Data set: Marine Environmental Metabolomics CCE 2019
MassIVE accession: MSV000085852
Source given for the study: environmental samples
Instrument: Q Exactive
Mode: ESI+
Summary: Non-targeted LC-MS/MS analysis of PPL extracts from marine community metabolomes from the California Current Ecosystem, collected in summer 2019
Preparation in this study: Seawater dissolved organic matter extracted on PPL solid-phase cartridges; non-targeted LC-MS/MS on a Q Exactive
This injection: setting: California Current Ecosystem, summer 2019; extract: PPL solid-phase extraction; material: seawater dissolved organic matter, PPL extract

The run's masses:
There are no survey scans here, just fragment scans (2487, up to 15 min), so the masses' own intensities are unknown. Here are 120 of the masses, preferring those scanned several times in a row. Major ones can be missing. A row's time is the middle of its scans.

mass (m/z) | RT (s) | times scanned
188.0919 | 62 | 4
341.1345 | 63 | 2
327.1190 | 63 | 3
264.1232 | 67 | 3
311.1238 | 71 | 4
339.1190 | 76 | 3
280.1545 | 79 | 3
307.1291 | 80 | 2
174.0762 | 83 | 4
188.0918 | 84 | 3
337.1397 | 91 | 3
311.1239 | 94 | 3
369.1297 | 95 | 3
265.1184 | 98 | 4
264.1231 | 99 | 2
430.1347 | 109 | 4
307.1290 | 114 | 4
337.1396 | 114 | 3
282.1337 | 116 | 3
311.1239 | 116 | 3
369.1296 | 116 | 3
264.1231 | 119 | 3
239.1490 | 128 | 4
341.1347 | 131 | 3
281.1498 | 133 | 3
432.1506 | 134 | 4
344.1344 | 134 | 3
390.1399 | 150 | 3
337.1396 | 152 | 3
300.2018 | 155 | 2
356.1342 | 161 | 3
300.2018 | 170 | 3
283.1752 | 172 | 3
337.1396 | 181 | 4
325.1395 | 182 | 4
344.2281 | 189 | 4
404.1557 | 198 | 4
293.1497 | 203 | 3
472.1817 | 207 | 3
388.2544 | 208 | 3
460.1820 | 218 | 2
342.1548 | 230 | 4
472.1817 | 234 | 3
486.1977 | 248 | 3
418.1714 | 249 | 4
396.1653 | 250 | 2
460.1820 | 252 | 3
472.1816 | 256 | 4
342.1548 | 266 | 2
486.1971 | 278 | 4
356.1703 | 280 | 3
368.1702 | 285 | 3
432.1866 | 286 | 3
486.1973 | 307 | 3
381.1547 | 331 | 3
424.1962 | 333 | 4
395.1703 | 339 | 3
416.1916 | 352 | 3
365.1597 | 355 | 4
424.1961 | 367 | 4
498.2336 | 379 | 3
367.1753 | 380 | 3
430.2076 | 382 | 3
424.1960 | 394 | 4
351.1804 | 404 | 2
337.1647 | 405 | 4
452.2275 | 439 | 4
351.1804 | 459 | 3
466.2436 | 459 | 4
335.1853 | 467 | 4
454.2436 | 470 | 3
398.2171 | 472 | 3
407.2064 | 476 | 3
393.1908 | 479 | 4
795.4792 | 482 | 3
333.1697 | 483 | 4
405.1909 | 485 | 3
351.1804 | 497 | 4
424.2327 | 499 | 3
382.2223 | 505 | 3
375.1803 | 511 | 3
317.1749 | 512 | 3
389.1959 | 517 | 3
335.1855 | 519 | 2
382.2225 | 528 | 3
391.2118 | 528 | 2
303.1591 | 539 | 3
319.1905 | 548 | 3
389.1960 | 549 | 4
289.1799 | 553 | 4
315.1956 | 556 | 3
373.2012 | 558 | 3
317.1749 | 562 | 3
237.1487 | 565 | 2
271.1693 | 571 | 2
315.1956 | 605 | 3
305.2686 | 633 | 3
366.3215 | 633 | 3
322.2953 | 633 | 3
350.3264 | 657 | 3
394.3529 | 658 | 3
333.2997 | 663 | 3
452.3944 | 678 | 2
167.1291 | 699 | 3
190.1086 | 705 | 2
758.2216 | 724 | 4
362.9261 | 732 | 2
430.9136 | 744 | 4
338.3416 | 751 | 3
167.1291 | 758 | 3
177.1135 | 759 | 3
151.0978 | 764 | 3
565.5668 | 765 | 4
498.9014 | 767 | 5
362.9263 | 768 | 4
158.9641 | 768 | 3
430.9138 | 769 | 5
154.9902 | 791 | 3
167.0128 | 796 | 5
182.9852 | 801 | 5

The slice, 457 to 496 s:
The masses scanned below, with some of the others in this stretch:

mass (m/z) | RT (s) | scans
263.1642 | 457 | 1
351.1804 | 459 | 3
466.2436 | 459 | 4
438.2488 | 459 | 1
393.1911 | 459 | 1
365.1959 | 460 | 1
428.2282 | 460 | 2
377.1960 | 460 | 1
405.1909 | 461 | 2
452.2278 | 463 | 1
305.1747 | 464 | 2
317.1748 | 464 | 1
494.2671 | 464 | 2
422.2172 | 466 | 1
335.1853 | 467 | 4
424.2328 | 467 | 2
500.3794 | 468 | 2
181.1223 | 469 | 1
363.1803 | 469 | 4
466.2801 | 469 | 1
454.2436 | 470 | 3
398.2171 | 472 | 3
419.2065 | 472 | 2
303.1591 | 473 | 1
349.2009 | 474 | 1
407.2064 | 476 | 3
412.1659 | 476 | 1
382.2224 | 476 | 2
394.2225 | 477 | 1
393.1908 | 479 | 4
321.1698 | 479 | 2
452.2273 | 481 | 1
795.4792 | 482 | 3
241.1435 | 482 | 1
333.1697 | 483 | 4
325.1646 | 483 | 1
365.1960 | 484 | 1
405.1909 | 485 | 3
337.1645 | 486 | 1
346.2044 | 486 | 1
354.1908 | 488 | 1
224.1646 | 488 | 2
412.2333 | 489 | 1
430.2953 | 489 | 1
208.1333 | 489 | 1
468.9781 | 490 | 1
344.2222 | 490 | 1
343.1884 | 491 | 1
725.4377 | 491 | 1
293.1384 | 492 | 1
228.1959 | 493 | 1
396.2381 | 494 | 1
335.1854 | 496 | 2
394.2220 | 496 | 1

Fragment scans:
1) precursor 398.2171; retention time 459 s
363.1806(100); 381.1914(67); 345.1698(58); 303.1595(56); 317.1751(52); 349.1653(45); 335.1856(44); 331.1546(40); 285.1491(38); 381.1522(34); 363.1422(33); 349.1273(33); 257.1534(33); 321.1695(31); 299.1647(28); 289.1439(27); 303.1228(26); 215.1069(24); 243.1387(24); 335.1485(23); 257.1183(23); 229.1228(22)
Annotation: Ion C20H32NO7+, likely [M+NH4]+ of C20H28O7; structure open.
Peak formulas, by exact mass:
381.1914 C20H29O7+ loss of NH3
363.1806 C20H27O6+ loss of H2O + NH3
349.1653 C19H25O6+
345.1698 C20H25O5+ loss of 2 H2O + NH3
335.1856 C19H27O5+ loss of CH5NO2
331.1546 C19H23O5+
317.1751 C19H25O4+
303.1595 C18H23O4+
303.1228 C17H19O5+
299.1647 C19H23O3+
289.1439 C17H21O4+
285.1491 C18H21O3+
215.1069 C14H15O2+

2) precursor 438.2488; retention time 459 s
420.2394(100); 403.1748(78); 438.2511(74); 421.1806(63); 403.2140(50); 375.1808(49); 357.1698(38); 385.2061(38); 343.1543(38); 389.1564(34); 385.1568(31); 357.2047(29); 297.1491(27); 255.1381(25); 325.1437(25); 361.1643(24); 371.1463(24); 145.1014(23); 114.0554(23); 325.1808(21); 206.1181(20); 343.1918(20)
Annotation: The ion is C23H36NO7+.
Peak formulas, by exact mass:
438.2511 C23H36NO7+ precursor
420.2394 C23H34NO6+ loss of H2O
403.2140 C23H31O6+ loss of H2O + NH3
375.1808 C21H27O6+
357.1698 C21H25O5+
343.1918 C21H27O4+
343.1543 C20H23O5+
325.1808 C21H25O3+
325.1437 C20H21O4+
206.1181 C12H16NO2+
145.1014 C11H13+

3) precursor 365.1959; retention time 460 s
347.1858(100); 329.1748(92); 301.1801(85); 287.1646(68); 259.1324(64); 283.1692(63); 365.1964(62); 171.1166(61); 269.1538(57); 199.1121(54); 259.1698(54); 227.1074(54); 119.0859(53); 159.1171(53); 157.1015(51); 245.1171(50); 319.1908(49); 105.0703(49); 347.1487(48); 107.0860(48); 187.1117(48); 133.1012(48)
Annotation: Ion C20H29O6+, likely [M+H]+ of C20H28O6; structure open.
Peak formulas, by exact mass:
365.1964 C20H29O6+ precursor
347.1858 C20H27O5+ loss of H2O
329.1748 C20H25O4+ loss of 2 H2O
319.1908 C19H27O4+ loss of CH2O2
301.1801 C19H25O3+ loss of CH2O2 + H2O
287.1646 C18H23O3+ loss of C2H6O3
283.1692 C19H23O2+
269.1538 C18H21O2+
259.1698 C17H23O2+
199.1121 C14H15O+
187.1117 C13H15O+
171.1166 C13H15+
159.1171 C12H15+
157.1015 C12H13+
133.1012 C10H13+
119.0859 C9H11+
107.0860 C8H11+
105.0703 C8H9+

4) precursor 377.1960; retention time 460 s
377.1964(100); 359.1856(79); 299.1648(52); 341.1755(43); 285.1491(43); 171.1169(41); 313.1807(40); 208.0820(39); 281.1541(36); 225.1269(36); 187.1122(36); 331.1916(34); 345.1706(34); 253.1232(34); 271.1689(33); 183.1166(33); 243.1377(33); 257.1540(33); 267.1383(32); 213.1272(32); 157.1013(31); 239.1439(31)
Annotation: The ion is C21H29O6+. Class: Prenol lipids. Possibly formed in the source.
Peak formulas, by exact mass:
377.1964 C21H29O6+ precursor
359.1856 C21H27O5+ loss of H2O
345.1706 C20H25O5+ loss of CH4O
341.1755 C21H25O4+ loss of 2 H2O
331.1916 C20H27O4+ loss of CH2O2
313.1807 C20H25O3+ loss of CH2O2 + H2O
299.1648 C19H23O3+ loss of C2H6O3
285.1491 C18H21O3+ loss of C3H8O3
281.1541 C19H21O2+
267.1383 C18H19O2+
257.1540 C17H21O2+
239.1439 C17H19O+
187.1122 C13H15O+
183.1166 C14H15+
171.1169 C13H15+
157.1013 C12H13+

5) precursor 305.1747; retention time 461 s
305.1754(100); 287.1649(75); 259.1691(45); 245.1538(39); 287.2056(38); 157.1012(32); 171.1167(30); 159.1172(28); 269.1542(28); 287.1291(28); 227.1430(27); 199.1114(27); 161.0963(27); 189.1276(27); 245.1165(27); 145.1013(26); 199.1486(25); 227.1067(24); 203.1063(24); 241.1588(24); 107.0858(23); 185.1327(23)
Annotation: The ion is C18H25O4+.
Peak formulas, by exact mass:
305.1754 C18H25O4+ precursor
287.1649 C18H23O3+ loss of H2O
269.1542 C18H21O2+ loss of 2 H2O
245.1538 C16H21O2+ loss of C2H4O2
241.1588 C17H21O+ loss of CH2O2 + H2O
227.1067 C15H15O2+
199.1486 C15H19+
189.1276 C13H17O+
185.1327 C14H17+
171.1167 C13H15+
161.0963 C11H13O+
159.1172 C12H15+
157.1012 C12H13+
145.1013 C11H13+
107.0858 C8H11+

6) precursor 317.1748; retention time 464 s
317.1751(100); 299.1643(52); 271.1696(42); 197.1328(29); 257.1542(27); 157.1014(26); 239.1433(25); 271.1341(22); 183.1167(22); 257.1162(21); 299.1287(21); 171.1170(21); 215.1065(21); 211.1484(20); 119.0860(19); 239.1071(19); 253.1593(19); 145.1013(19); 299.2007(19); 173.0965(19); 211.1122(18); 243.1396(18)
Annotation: The ion is C19H25O4+.
Peak formulas, by exact mass:
317.1751 C19H25O4+ precursor
299.1643 C19H23O3+ loss of H2O
271.1696 C18H23O2+ loss of CH2O2
271.1341 C17H19O3+ loss of C2H6O
257.1542 C17H21O2+ loss of C2H4O2
253.1593 C18H21O+ loss of CH2O2 + H2O
243.1396 C16H19O2+ loss of C3H6O2
239.1433 C17H19O+ loss of C2H6O3
239.1071 C16H15O2+
211.1484 C16H19+
211.1122 C15H15O+
197.1328 C15H17+
183.1167 C14H15+
171.1170 C13H15+
157.1014 C12H13+
145.1013 C11H13+
119.0860 C9H11+

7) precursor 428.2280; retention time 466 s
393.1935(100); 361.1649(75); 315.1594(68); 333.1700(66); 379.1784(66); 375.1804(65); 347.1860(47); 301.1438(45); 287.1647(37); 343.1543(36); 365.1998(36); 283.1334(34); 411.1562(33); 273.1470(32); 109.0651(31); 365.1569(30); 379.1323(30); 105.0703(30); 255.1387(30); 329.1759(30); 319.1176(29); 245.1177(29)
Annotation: Ion C21H34NO8+, likely [M+NH4]+ of C21H30O8; structure open.
Peak formulas, by exact mass:
393.1935 C21H29O7+ loss of H2O + NH3
379.1784 C20H27O7+
375.1804 C21H27O6+ loss of 2 H2O + NH3
361.1649 C20H25O6+
347.1860 C20H27O5+
343.1543 C20H23O5+
333.1700 C19H25O5+
329.1759 C20H25O4+
315.1594 C19H23O4+
301.1438 C18H21O4+
287.1647 C18H23O3+
283.1334 C18H19O3+
109.0651 C7H9O+
105.0703 C8H9+

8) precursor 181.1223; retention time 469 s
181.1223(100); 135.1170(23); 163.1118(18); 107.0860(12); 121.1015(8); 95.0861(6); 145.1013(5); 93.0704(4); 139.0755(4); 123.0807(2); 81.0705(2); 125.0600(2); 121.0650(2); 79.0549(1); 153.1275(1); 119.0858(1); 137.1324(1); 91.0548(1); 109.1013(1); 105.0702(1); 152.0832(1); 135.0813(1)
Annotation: C11H16O2, seen as [M+H]+. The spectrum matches Dihydroactinidiolide, CC1(C)CCCC2(C)OC(=O)C=C12 (MSI level 2). Class: Organoheterocyclic compounds > Benzofurans.
Peak formulas, by exact mass:
181.1223 C11H17O2+ precursor
163.1118 C11H15O+ loss of H2O
153.1275 C10H17O+ loss of CO
145.1013 C11H13+ loss of 2 H2O
139.0755 C8H11O2+ loss of C3H6
137.1324 C10H17+ loss of CO2
135.1170 C10H15+ loss of CH2O2
125.0600 C7H9O2+ loss of C4H8
123.0807 C8H11O+ loss of C3H6O
121.1015 C9H13+ loss of C2H4O2
121.0650 C8H9O+ loss of C3H8O
119.0858 C9H11+ loss of C2H6O2
109.1013 C8H13+ loss of C3H4O2
107.0860 C8H11+ loss of C3H6O2
105.0702 C8H9+ loss of C3H8O2
95.0861 C7H11+ loss of C4H6O2
93.0704 C7H9+ loss of C4H8O2
91.0548 C7H7+ loss of C4H10O2
81.0705 C6H9+
79.0549 C6H7+

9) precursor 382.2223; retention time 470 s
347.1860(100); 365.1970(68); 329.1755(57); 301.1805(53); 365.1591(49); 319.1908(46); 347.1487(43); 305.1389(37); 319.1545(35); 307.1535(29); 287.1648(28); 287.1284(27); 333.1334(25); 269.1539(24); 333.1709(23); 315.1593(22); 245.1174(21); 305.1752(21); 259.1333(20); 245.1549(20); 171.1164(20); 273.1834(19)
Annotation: Ion C20H32NO6+, likely [M+NH4]+ of C20H28O6; structure open.
Peak formulas, by exact mass:
365.1970 C20H29O6+ loss of NH3
347.1860 C20H27O5+ loss of H2O + NH3
333.1709 C19H25O5+
329.1755 C20H25O4+ loss of 2 H2O + NH3
319.1908 C19H27O4+ loss of CH5NO2
319.1545 C18H23O5+
315.1593 C19H23O4+
305.1752 C18H25O4+ loss of C2H7NO2
305.1389 C17H21O5+
301.1805 C19H25O3+
287.1648 C18H23O3+
287.1284 C17H19O4+
269.1539 C18H21O2+
245.1549 C16H21O2+

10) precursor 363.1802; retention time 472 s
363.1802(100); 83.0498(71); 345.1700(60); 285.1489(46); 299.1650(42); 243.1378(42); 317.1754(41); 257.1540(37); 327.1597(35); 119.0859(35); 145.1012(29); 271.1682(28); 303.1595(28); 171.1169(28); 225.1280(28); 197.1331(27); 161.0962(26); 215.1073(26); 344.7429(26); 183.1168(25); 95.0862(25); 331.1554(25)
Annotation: The ion is C20H27O6+.
Peak formulas, by exact mass:
363.1802 C20H27O6+ precursor
345.1700 C20H25O5+ loss of H2O
331.1554 C19H23O5+ loss of CH4O
327.1597 C20H23O4+ loss of 2 H2O
317.1754 C19H25O4+ loss of CH2O2
303.1595 C18H23O4+ loss of C2H4O2
299.1650 C19H23O3+ loss of CH2O2 + H2O
285.1489 C18H21O3+ loss of C2H6O3
257.1540 C17H21O2+
225.1280 C16H17O+
215.1073 C14H15O2+
197.1331 C15H17+
183.1168 C14H15+
171.1169 C13H15+
161.0962 C11H13O+
145.1012 C11H13+
119.0859 C9H11+
95.0862 C7H11+
83.0498 C5H7O+

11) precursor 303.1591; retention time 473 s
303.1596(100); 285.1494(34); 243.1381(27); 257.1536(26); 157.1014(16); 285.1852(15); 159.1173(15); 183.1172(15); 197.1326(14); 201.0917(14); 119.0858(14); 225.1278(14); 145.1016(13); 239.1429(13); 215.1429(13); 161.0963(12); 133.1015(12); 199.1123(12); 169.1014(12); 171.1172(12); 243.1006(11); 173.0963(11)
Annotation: The ion is C18H23O4+.
Peak formulas, by exact mass:
303.1596 C18H23O4+ precursor
285.1494 C18H21O3+ loss of H2O
257.1536 C17H21O2+ loss of CH2O2
243.1381 C16H19O2+ loss of C2H4O2
225.1278 C16H17O+ loss of C2H6O3
201.0917 C13H13O2+
199.1123 C14H15O+
197.1326 C15H17+
183.1172 C14H15+
171.1172 C13H15+
169.1014 C13H13+
161.0963 C11H13O+
159.1173 C12H15+
157.1014 C12H13+
145.1016 C11H13+
133.1015 C10H13+
119.0858 C9H11+

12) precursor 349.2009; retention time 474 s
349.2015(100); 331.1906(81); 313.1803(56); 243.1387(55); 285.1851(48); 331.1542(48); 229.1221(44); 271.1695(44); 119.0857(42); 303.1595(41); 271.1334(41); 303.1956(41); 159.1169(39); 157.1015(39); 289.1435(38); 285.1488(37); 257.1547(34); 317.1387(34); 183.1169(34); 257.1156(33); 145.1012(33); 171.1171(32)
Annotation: The ion is C20H29O5+.
Peak formulas, by exact mass:
349.2015 C20H29O5+ precursor
331.1906 C20H27O4+ loss of H2O
313.1803 C20H25O3+ loss of 2 H2O
303.1956 C19H27O3+ loss of CH2O2
303.1595 C18H23O4+ loss of C2H6O
289.1435 C17H21O4+ loss of C3H8O
285.1851 C19H25O2+ loss of CH2O2 + H2O
285.1488 C18H21O3+
271.1695 C18H23O2+ loss of C2H6O3
271.1334 C17H19O3+
257.1547 C17H21O2+ loss of C3H8O3
243.1387 C16H19O2+
183.1169 C14H15+
171.1171 C13H15+
159.1169 C12H15+
157.1015 C12H13+
145.1012 C11H13+
119.0857 C9H11+

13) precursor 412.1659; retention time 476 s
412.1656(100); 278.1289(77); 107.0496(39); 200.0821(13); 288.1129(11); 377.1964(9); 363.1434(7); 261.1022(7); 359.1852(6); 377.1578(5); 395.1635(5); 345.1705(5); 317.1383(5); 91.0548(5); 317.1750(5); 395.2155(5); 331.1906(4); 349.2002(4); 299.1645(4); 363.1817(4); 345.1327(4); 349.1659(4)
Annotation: C25H21N3O3, seen as [M+H]+; assigned to Coelenteramide, O=C(Cc1ccc(O)cc1)Nc1ncc(-c2ccc(O)cc2)nc1Cc1ccccc1. Class: Benzene and substituted derivatives.
Peak formulas, by exact mass:
412.1656 C25H22N3O3+ precursor
278.1289 C17H16N3O+ from *Nc1ncc(-c2ccc(O)cc2)nc1Cc1ccccc1
261.1022 C17H13N2O+ from *c1ncc(-c2ccc(O)cc2)nc1Cc1ccccc1
200.0821 C11H10N3O+
107.0496 C7H7O+ hydroxybenzyl
91.0548 C7H7+ benzyl/tropylium
Chance of each structure for C25H21N3O3 [M+H]+:
Coelenteramide, O=C(Cc1ccc(O)cc1)Nc1ncc(-c2ccc(O)cc2)nc1Cc1ccccc1, p=0.98
something else, p=0.02

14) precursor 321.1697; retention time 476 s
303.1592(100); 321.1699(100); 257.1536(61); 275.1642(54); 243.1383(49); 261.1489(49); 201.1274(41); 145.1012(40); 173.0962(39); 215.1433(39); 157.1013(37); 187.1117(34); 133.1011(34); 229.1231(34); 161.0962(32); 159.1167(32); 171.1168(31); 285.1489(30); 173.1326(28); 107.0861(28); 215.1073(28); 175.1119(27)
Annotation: The ion is C18H25O5+.
Peak formulas, by exact mass:
321.1699 C18H25O5+ precursor
303.1592 C18H23O4+ loss of H2O
285.1489 C18H21O3+ loss of 2 H2O
275.1642 C17H23O3+ loss of CH2O2
261.1489 C16H21O3+ loss of C2H4O2
257.1536 C17H21O2+ loss of CH2O2 + H2O
243.1383 C16H19O2+ loss of C2H6O3
229.1231 C15H17O2+ loss of C3H8O3
215.1433 C15H19O+
215.1073 C14H15O2+
201.1274 C14H17O+
187.1117 C13H15O+
175.1119 C12H15O+
173.1326 C13H17+
171.1168 C13H15+
161.0962 C11H13O+
159.1167 C12H15+
157.1013 C12H13+
145.1012 C11H13+
133.1011 C10H13+
107.0861 C8H11+

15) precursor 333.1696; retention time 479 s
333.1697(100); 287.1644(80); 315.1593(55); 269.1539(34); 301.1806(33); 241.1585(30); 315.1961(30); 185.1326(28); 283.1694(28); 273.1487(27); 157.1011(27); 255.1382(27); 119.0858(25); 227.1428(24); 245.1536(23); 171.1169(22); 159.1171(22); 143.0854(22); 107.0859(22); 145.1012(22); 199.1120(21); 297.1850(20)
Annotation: The ion is C19H25O5+.
Peak formulas, by exact mass:
333.1697 C19H25O5+ precursor
315.1593 C19H23O4+ loss of H2O
287.1644 C18H23O3+ loss of CH2O2
273.1487 C17H21O3+ loss of C2H4O2
269.1539 C18H21O2+ loss of CH2O2 + H2O
255.1382 C17H19O2+ loss of C2H6O3
245.1536 C16H21O2+ loss of C3H4O3
199.1120 C14H15O+
185.1326 C14H17+
171.1169 C13H15+
159.1171 C12H15+
157.1011 C12H13+
145.1012 C11H13+
143.0854 C11H11+
119.0858 C9H11+
107.0859 C8H11+

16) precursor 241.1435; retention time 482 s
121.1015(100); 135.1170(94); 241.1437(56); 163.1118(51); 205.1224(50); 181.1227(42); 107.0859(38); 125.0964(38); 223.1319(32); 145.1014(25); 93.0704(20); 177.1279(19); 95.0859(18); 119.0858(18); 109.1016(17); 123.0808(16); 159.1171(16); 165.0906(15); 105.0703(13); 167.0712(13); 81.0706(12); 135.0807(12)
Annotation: Ion C13H21O4+, likely [M+H]+ of C13H20O4; structure open.
Peak formulas, by exact mass:
241.1437 C13H21O4+ precursor
205.1224 C13H17O2+ loss of 2 H2O
181.1227 C11H17O2+ loss of C2H4O2
177.1279 C12H17O+ loss of CH2O2 + H2O
167.0712 C9H11O3+ loss of C4H10O
163.1118 C11H15O+ loss of C2H6O3
159.1171 C12H15+
145.1014 C11H13+
135.1170 C10H15+
135.0807 C9H11O+
125.0964 C8H13O+
123.0808 C8H11O+
121.1015 C9H13+
119.0858 C9H11+
109.1016 C8H13+
107.0859 C8H11+
105.0703 C8H9+
95.0859 C7H11+
93.0704 C7H9+
81.0706 C6H9+

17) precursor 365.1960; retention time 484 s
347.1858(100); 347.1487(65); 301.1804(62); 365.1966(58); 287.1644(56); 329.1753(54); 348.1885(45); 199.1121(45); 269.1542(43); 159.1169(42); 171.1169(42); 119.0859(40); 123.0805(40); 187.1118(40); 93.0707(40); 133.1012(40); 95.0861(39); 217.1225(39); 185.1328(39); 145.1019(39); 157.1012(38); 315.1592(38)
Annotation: Ion C20H29O6+, likely [M+H]+ of C20H28O6; structure open.
Peak formulas, by exact mass:
365.1966 C20H29O6+ precursor
347.1858 C20H27O5+ loss of H2O
329.1753 C20H25O4+ loss of 2 H2O
315.1592 C19H23O4+
301.1804 C19H25O3+ loss of CH2O2 + H2O
287.1644 C18H23O3+ loss of C2H6O3
269.1542 C18H21O2+
217.1225 C14H17O2+
199.1121 C14H15O+
187.1118 C13H15O+
185.1328 C14H17+
171.1169 C13H15+
159.1169 C12H15+
157.1012 C12H13+
145.1019 C11H13+
133.1012 C10H13+
123.0805 C8H11O+
119.0859 C9H11+
95.0861 C7H11+
93.0707 C7H9+

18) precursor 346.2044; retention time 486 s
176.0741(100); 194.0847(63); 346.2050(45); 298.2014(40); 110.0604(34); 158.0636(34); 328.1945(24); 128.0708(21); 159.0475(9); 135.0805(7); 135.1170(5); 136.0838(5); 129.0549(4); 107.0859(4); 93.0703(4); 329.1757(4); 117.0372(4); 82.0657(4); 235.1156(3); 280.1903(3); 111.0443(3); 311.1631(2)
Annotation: Ion formula probably C17H32NO4S+.
Peak formulas, by exact mass:
346.2050 C17H32NO4S+ precursor
328.1945 C17H30NO3S+ loss of H2O
298.2014 C16H28NO4+ loss of CH4S
194.0847 C7H16NO3S+
176.0741 C7H14NO2S+
159.0475 C7H11O2S+
158.0636 C7H12NOS+
135.1170 C10H15+
135.0805 C9H11O+
129.0549 C6H9O3+
128.0708 C6H10NO2+
110.0604 C6H8NO+
107.0859 C8H11+

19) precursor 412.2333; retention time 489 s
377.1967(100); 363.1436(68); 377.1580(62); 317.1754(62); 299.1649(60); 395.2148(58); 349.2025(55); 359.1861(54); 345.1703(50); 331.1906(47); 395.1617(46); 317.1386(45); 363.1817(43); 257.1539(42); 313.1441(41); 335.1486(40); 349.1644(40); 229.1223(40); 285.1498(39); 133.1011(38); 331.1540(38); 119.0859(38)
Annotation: Ion C21H34NO7+, likely [M+NH4]+ of C21H30O7; structure open.
Peak formulas, by exact mass:
377.1967 C21H29O6+ loss of H2O + NH3
363.1817 C20H27O6+
359.1861 C21H27O5+ loss of 2 H2O + NH3
349.2025 C20H29O5+ loss of CH5NO2
345.1703 C20H25O5+
331.1906 C20H27O4+
331.1540 C19H23O5+
317.1754 C19H25O4+
317.1386 C18H21O5+
313.1441 C19H21O4+
299.1649 C19H23O3+
285.1498 C18H21O3+
133.1011 C10H13+
119.0859 C9H11+

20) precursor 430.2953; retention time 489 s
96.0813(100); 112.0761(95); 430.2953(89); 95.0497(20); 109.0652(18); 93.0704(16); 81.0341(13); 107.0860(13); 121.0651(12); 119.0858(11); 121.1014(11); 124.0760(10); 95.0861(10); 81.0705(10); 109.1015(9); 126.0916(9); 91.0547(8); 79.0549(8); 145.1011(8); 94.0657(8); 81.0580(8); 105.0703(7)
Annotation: The ion is C26H40NO4+.
Peak formulas, by exact mass:
430.2953 C26H40NO4+ precursor
145.1011 C11H13+
126.0916 C7H12NO+
124.0760 C7H10NO+
121.1014 C9H13+
121.0651 C8H9O+
119.0858 C9H11+
112.0761 C6H10NO+
109.1015 C8H13+
109.0652 C7H9O+
107.0860 C8H11+
105.0703 C8H9+
96.0813 C6H10N+
95.0861 C7H11+
95.0497 C6H7O+
94.0657 C6H8N+
93.0704 C7H9+
91.0547 C7H7+
81.0705 C6H9+
81.0341 C5H5O+
79.0549 C6H7+

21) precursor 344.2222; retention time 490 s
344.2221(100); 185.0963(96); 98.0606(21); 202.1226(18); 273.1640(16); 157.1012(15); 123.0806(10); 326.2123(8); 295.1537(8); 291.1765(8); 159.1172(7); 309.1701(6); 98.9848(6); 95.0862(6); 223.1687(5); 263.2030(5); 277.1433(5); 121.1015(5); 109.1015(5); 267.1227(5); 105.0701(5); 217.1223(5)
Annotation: The ion is C21H30NO3+.
Peak formulas, by exact mass:
344.2221 C21H30NO3+ precursor
326.2123 C21H28NO2+ loss of H2O
291.1765 C21H23O+ loss of 2 H2O + NH3
273.1640 C21H21+
217.1223 C14H17O2+
202.1226 C13H16NO+
185.0963 C13H13O+
159.1172 C12H15+
157.1012 C12H13+
123.0806 C8H11O+
121.1015 C9H13+
109.1015 C8H13+
105.0701 C8H9+
98.0606 C5H8NO+
95.0862 C7H11+

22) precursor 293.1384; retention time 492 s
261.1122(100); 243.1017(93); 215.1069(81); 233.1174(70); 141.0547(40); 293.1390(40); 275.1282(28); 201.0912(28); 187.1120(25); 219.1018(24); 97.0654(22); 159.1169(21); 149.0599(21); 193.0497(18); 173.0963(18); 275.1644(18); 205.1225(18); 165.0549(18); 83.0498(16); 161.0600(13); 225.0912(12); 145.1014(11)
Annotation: The ion is C16H21O5+.
Peak formulas, by exact mass:
293.1390 C16H21O5+ precursor
275.1282 C16H19O4+ loss of H2O
261.1122 C15H17O4+ loss of CH4O
243.1017 C15H15O3+
233.1174 C14H17O3+ loss of C2H4O2
225.0912 C15H13O2+
219.1018 C13H15O3+ loss of C3H6O2
215.1069 C14H15O2+ loss of C2H6O3
205.1225 C13H17O2+ loss of C3H4O3
201.0912 C13H13O2+ loss of C3H8O3
193.0497 C10H9O4+
187.1120 C13H15O+
165.0549 C9H9O3+
161.0600 C10H9O2+
159.1169 C12H15+
149.0599 C9H9O2+
145.1014 C11H13+
141.0547 C7H9O3+
97.0654 C6H9O+
83.0498 C5H7O+

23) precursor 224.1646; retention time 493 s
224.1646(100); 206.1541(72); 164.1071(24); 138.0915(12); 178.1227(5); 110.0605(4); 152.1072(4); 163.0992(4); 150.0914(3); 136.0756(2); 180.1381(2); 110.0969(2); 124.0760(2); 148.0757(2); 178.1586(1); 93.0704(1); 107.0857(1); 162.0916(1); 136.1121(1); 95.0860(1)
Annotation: Ion C13H22NO2+, likely [M+H]+ of C13H21NO2; structure open.
Peak formulas, by exact mass:
224.1646 C13H22NO2+ precursor
206.1541 C13H20NO+ loss of H2O
178.1227 C11H16NO+ loss of C2H6O
164.1071 C10H14NO+ loss of C3H8O
152.1072 C9H14NO+ loss of C4H8O
150.0914 C9H12NO+ loss of C4H10O
138.0915 C8H12NO+ loss of C5H10O
110.0605 C6H8NO+

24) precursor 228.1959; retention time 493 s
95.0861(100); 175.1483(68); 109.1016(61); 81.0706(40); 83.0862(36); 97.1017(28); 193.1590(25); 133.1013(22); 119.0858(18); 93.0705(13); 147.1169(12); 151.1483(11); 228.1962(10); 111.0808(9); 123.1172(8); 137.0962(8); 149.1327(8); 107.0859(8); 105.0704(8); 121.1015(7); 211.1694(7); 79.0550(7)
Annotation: The ion is C13H26NO2+. Class: Fatty Acyls.
Peak formulas, by exact mass:
228.1962 C13H26NO2+ precursor
211.1694 C13H23O2+ loss of NH3
193.1590 C13H21O+ loss of H2O + NH3
175.1483 C13H19+ loss of 2 H2O + NH3
151.1483 C11H19+ loss of C2H7NO2
149.1327 C11H17+
147.1169 C11H15+
133.1013 C10H13+
123.1172 C9H15+
121.1015 C9H13+
119.0858 C9H11+
111.0808 C7H11O+
109.1016 C8H13+
107.0859 C8H11+
105.0704 C8H9+
97.1017 C7H13+
95.0861 C7H11+
93.0705 C7H9+
83.0862 C6H11+
81.0706 C6H9+
79.0550 C6H7+

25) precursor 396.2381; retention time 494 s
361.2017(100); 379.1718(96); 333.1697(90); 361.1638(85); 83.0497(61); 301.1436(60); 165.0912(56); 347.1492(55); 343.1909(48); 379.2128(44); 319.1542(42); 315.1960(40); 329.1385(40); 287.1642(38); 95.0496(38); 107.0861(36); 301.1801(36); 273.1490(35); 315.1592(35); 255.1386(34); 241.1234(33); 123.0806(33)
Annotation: Ion C21H34NO6+, likely [M+NH4]+ of C21H30O6; structure open.
Peak formulas, by exact mass:
379.2128 C21H31O6+ loss of NH3
361.2017 C21H29O5+ loss of H2O + NH3
343.1909 C21H27O4+ loss of 2 H2O + NH3
333.1697 C19H25O5+
319.1542 C18H23O5+
315.1960 C20H27O3+
315.1592 C19H23O4+
301.1801 C19H25O3+
301.1436 C18H21O4+
287.1642 C18H23O3+
165.0912 C10H13O2+
123.0806 C8H11O+
107.0861 C8H11+
95.0496 C6H7O+
83.0497 C5H7O+

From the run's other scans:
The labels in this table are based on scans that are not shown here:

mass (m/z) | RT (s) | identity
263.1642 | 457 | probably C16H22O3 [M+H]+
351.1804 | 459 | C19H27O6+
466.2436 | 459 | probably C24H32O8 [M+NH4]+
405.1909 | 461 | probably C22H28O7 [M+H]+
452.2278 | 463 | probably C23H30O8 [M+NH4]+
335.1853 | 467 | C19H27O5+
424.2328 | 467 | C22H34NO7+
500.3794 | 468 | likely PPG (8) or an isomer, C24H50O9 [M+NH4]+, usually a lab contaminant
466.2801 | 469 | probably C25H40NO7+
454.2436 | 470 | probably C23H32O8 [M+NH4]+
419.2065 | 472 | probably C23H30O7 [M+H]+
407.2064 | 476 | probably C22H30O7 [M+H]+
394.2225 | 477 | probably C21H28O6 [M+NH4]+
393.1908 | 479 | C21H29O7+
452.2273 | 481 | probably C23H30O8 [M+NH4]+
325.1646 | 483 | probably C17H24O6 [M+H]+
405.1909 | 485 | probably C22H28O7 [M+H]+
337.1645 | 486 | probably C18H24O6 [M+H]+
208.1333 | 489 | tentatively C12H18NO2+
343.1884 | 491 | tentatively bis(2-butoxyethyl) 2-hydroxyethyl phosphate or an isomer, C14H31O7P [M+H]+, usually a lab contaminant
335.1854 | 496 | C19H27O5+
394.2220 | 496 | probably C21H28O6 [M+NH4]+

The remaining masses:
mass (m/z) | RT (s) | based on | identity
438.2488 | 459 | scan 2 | C23H36NO7+
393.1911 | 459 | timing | probably [M+H-H2O]+ of the molecule that gives 428.2282 (C21H30O8)
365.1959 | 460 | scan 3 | probably C20H28O6 [M+H]+
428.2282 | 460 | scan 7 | probably C21H30O8 [M+NH4]+
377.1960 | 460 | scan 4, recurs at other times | C21H29O6+ (perhaps background, or a peak's tail)
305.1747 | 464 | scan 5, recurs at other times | C18H25O4+ (perhaps background, or a peak's tail)
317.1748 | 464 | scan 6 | C19H25O4+
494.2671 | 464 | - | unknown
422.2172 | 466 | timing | probably [M+NH4]+ of the molecule that gives 405.1909 (C22H28O7)
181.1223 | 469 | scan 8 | putatively Dihydroactinidiolide, C11H16O2 [M+H]+
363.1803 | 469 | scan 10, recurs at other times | C20H27O6+ (perhaps background, or a peak's tail)
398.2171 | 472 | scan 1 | probably C20H28O7 [M+NH4]+
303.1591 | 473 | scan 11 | C18H23O4+
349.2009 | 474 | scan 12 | C20H29O5+
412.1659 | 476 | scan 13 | Coelenteramide, C25H21N3O3 [M+H]+
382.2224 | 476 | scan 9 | probably C20H28O6 [M+NH4]+
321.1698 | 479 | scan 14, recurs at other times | C18H25O5+ (perhaps background, or a peak's tail)
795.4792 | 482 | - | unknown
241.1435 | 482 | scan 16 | probably C13H20O4 [M+H]+
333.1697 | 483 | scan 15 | C19H25O5+
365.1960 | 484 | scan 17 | probably C20H28O6 [M+H]+
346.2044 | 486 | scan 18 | tentatively C17H32NO4S+
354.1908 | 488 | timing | probably [M+NH4]+ of the molecule that gives 337.1645 (C18H24O6)
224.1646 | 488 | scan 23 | probably C13H21NO2 [M+H]+
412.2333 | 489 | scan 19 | probably C21H30O7 [M+NH4]+
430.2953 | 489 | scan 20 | C26H40NO4+
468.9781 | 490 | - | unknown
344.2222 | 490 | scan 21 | C21H30NO3+
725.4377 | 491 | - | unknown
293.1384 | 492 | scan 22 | C16H21O5+
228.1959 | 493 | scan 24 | C13H26NO2+
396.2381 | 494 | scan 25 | probably C21H30O6 [M+NH4]+

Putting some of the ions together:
- At 460 s, 2 masses probably come from one molecule, C21H30O8: 428.2282 [M+NH4]+ and 393.1911 [M+H-H2O]+.
- At 461 s, 2 masses probably come from one molecule, C22H28O7: 405.1909 [M+H]+ and 422.2172 [M+NH4]+.
- At 486 s, 2 masses probably come from one molecule, C18H24O6: 337.1645 [M+H]+ and 354.1908 [M+NH4]+.